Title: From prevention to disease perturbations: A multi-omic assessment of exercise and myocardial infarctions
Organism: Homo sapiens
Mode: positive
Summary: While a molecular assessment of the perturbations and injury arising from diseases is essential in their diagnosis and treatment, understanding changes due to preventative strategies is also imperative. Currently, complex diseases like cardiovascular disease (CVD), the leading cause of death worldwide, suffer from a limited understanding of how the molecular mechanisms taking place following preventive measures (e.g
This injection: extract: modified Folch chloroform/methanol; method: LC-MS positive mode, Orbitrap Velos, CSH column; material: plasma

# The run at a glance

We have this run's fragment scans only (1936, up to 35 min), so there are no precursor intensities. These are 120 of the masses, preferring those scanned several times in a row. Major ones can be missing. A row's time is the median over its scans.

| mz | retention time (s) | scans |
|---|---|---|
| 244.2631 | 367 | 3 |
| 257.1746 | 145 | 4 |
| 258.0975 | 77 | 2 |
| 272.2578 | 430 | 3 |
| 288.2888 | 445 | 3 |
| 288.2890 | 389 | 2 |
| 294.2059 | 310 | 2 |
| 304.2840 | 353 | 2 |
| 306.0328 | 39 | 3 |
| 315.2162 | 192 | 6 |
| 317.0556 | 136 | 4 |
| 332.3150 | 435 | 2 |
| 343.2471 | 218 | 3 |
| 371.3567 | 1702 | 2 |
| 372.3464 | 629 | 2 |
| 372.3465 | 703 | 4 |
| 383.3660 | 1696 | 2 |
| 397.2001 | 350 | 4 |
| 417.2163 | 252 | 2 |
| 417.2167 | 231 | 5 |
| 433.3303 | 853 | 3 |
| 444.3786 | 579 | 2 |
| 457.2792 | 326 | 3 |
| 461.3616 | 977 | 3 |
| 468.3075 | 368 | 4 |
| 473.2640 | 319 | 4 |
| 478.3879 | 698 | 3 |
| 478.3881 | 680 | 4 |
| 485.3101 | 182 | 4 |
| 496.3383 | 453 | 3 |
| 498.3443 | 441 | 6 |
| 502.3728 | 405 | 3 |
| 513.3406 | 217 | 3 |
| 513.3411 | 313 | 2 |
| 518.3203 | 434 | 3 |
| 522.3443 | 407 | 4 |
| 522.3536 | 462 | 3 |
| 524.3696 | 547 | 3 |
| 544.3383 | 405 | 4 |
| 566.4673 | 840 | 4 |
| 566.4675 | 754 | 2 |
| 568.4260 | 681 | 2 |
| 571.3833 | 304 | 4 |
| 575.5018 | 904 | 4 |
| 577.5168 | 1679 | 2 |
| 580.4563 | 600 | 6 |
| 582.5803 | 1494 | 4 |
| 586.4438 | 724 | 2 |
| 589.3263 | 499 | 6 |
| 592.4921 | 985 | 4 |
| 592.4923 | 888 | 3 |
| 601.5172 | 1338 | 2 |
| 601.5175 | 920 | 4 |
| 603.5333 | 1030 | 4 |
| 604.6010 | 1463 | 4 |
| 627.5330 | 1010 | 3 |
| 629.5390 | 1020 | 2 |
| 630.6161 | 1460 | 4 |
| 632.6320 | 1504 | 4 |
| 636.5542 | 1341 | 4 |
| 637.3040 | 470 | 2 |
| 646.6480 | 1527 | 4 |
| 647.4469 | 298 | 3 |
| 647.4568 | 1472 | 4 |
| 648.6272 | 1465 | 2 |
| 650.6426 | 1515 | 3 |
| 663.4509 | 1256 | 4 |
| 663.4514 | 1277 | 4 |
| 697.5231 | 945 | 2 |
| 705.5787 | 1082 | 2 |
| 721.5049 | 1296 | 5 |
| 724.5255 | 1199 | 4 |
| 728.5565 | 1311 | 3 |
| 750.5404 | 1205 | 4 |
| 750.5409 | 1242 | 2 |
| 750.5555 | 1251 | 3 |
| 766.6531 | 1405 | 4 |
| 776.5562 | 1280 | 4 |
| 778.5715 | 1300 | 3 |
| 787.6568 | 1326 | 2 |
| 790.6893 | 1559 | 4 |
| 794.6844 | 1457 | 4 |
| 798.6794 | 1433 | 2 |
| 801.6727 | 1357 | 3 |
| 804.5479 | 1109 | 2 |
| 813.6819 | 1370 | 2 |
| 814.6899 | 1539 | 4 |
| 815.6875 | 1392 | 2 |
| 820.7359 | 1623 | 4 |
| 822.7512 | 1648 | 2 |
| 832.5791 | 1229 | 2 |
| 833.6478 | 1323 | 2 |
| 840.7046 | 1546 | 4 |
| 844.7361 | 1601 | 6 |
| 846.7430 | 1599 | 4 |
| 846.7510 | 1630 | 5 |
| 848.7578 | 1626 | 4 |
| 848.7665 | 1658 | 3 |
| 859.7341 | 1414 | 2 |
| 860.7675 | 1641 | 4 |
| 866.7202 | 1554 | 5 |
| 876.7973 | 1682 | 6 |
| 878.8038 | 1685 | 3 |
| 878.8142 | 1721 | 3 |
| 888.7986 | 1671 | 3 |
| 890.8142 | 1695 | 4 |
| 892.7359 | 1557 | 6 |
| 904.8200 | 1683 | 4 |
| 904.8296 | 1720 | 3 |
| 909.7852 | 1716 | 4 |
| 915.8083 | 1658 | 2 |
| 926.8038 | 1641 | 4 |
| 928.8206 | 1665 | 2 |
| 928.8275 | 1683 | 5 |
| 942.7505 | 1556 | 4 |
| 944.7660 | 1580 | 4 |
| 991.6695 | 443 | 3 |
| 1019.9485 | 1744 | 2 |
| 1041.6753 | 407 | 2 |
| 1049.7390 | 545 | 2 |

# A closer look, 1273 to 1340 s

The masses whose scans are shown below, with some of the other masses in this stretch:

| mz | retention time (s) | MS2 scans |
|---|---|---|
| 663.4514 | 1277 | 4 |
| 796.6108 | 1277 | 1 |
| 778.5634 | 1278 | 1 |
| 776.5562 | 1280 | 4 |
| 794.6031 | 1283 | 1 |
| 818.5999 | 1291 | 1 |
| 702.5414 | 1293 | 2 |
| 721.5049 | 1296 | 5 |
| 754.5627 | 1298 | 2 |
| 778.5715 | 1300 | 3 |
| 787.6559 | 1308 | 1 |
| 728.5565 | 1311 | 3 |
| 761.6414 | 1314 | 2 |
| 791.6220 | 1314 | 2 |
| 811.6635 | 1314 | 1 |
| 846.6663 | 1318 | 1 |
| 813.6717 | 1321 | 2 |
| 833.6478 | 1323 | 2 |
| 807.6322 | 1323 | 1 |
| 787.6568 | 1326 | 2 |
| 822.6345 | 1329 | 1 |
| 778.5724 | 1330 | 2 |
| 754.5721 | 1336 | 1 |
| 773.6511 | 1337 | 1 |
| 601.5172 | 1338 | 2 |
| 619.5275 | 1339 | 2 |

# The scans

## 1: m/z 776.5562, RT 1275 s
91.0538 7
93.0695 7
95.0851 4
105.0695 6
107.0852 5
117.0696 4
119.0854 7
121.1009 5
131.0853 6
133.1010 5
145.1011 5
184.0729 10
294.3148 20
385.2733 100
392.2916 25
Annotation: Composition C45H79NO7P+; not identified further.
Fragment ions: 392.2916 C20H43NO4P+; 385.2733 C25H37O3+; 294.3148 C20H40N+; 184.0729 C5H15NO4P+; 145.1011 C11H13+; 133.1010 C10H13+; 131.0853 C10H11+; 121.1009 C9H13+; 119.0854 C9H11+; 117.0696 C9H9+; 107.0852 C8H11+; 105.0695 C8H9+; 95.0851 C7H11+; 93.0695 C7H9+; 91.0538 C7H7+

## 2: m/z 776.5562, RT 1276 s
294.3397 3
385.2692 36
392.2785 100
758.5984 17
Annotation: C45H79NO7P+; most likely C45H78NO7P as [M+H]+. No structure assigned.
Fragment ions: 392.2785 C23H38NO4+

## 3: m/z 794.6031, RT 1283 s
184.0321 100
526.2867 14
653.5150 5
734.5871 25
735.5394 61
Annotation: Tentative composition C46H85NO7P+. A better scan would help confirm this.

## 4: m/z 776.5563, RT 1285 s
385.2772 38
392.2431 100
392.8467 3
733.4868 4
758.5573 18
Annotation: Tentative composition C45H79NO7P+.

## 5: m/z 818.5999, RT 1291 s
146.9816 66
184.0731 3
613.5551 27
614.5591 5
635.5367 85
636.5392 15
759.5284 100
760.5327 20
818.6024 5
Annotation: C46H86NNaO7P+; most likely C46H86NO7P as [M+Na]+. No structure assigned.
Fragment ions: 818.6024 precursor; 759.5284 C43H77NaO7P+; 613.5551 C41H73O3+; 146.9816 C2H5NaO4P+

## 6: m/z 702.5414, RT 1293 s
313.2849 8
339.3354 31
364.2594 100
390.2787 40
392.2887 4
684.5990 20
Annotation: Tentative composition C39H77NO7P+. A better scan would help confirm this.
Fragment ions: 364.2594 C18H39NO4P+

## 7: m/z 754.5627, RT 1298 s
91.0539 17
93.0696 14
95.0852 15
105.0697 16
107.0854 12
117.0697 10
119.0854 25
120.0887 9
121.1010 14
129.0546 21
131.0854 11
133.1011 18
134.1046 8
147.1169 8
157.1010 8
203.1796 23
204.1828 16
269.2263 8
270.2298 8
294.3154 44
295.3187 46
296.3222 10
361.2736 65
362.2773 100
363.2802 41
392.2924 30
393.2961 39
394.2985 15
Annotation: Low-mass fragments fit 157.1010 C12H13+, 147.1169 C11H15+, 133.1011 C10H13+, 131.0854 C10H11+, 129.0546 C6H9O3+, 121.1010 C9H13+, 119.0854 C9H11+, 117.0697 C9H9+, 107.0854 C8H11+, 105.0697 C8H9+, 95.0852 C7H11+, 93.0696 C7H9+, 91.0539 C7H7+. Commonly read as 91.0539 (benzyl or tropylium), though other structures fit.

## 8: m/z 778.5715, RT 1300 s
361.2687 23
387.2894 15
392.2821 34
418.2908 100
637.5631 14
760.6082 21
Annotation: Composition C45H81NO7P+; not identified further.

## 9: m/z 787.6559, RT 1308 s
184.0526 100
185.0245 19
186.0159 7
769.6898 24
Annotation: Tentative composition C45H90N2O6P+. The selected precursor is its M+2 isotope peak.

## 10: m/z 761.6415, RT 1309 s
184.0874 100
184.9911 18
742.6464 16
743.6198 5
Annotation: Tentatively the lipid SM 38:1;O2 (C43H87N2O6P, [M+H]+). The selected precursor is its M+2 isotope peak.

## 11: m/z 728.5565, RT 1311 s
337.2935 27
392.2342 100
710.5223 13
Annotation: Tentative composition C41H79NO7P+. A better scan would help confirm this.
Fragment ions: 710.5223 C41H75O7P+•; 392.2342 C22H35NO3P+

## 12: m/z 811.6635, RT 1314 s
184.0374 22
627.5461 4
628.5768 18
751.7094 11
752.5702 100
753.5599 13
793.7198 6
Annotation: Tentative composition C47H92N2O6P+. A better scan would help confirm this. Some main peaks are unassigned, so the spectrum may be mixed.

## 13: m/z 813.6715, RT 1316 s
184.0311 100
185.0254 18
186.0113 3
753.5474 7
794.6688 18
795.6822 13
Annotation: Tentatively the lipid SM 42:3;O2 (C47H91N2O6P, [M+H]+). The selected precursor is its M+2 isotope peak.

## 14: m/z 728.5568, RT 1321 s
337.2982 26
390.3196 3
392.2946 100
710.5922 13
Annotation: Tentatively the lipid PE 36:1 (C41H80NO8P, [M+H-H2O]+). A better scan would help confirm this.
Fragment ions: 392.2946 C27H38NO+

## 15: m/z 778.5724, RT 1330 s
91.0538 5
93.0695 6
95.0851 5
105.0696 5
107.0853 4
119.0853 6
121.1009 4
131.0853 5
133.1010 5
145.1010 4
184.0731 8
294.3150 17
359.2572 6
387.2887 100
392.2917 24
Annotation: Composition C45H81NO7P+; not identified further.
Fragment ions: 392.2917 C20H43NO4P+; 387.2887 C25H39O3+; 359.2572 C23H35O3+; 294.3150 C20H40N+; 184.0731 C5H15NO4P+; 133.1010 C10H13+; 131.0853 C10H11+; 121.1009 C9H13+; 119.0853 C9H11+; 107.0853 C8H11+; 105.0696 C8H9+; 95.0851 C7H11+; 93.0695 C7H9+; 91.0538 C7H7+

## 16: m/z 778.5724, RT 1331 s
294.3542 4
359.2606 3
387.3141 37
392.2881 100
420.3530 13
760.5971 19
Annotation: Tentative composition C45H81NO7P+. Some main peaks are unassigned, so the spectrum may be mixed.

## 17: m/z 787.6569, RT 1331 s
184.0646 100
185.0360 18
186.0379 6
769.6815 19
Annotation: Tentative composition C45H90N2O6P+. The selected precursor is its M+2 isotope peak.

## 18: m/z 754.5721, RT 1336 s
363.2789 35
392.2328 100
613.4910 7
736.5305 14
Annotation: Tentative composition C43H81NO7P+. A better scan would help confirm this.
Fragment ions: 392.2328 C22H35NO3P+

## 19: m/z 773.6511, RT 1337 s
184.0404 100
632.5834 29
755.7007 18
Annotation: Tentative composition C44H90N2O6P+. A better scan would help confirm this.

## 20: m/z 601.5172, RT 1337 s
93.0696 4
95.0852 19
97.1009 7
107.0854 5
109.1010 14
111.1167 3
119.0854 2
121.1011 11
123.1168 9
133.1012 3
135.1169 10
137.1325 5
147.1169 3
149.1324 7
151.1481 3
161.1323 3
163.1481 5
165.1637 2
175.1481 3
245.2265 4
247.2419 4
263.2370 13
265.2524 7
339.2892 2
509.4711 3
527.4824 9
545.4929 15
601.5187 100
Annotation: Tentative composition C39H69O4+.
Fragment ions: 601.5187 precursor; 545.4929 C36H65O3+; 527.4824 C36H63O2+; 509.4711 C36H61O+; 339.2892 C21H39O3+; 265.2524 C18H33O+; 263.2370 C18H31O+; 247.2419 C18H31+; 245.2265 C18H29+; 175.1481 C13H19+; 165.1637 C12H21+; 163.1481 C12H19+; 161.1323 C12H17+; 151.1481 C11H19+; 149.1324 C11H17+; 147.1169 C11H15+; 137.1325 C10H17+; 135.1169 C10H15+; 133.1012 C10H13+; 123.1168 C9H15+; 121.1011 C9H13+; 119.0854 C9H11+; 111.1167 C8H15+; 109.1010 C8H13+; 107.0854 C8H11+; 97.1009 C7H13+; 95.0852 C7H11+; 93.0696 C7H9+

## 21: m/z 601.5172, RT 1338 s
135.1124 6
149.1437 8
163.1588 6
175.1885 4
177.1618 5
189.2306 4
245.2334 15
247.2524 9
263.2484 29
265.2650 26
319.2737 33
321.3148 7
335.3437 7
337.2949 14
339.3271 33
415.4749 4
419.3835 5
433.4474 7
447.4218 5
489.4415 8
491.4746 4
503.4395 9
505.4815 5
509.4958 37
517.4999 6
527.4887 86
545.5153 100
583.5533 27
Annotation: Tentative composition C39H69O4+. Some main peaks are unassigned, so the spectrum may be mixed.

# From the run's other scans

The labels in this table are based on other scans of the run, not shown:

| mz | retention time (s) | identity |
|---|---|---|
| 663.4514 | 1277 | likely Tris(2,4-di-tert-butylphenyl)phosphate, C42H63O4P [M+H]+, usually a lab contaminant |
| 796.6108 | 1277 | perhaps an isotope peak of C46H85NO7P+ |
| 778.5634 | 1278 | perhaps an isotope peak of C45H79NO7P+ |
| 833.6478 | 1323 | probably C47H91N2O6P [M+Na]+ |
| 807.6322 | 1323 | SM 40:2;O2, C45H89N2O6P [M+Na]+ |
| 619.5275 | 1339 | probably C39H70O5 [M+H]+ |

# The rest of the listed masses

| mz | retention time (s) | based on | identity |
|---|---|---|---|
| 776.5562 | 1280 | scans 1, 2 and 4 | probably C45H78NO7P [M+H]+ |
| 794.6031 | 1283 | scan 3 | tentatively C46H85NO7P+ |
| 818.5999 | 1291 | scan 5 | probably C46H86NO7P [M+Na]+ |
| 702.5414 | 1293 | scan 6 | tentatively C39H77NO7P+ |
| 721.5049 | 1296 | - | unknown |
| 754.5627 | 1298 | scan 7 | unknown |
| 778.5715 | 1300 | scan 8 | probably C45H81NO7P+ |
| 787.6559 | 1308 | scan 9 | perhaps an isotope peak of C45H90N2O6P+ |
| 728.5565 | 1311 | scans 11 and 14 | tentatively PE 36:1, C41H80NO8P [M+H-H2O]+ |
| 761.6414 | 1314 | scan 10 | perhaps an isotope peak of C43H88N2O6P+ |
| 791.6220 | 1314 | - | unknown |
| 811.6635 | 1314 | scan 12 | tentatively C47H92N2O6P+ (the spectrum may be mixed) |
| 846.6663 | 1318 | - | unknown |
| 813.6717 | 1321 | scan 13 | perhaps an isotope peak of C47H92N2O6P+ |
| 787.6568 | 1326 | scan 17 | perhaps an isotope peak of C45H90N2O6P+ |
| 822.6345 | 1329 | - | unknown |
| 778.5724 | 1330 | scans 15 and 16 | C45H81NO7P+ |
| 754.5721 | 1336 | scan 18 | tentatively C43H81NO7P+ |
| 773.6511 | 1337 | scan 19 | tentatively C44H90N2O6P+ |
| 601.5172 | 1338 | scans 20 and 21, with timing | probably [M+H-H2O]+ of the molecule that gives 619.5275 (C39H70O5) |

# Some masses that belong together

- At 1339 s, 2 masses probably come from one molecule, C39H70O5: 619.5275 [M+H]+ and 601.5172 [M+H-H2O]+.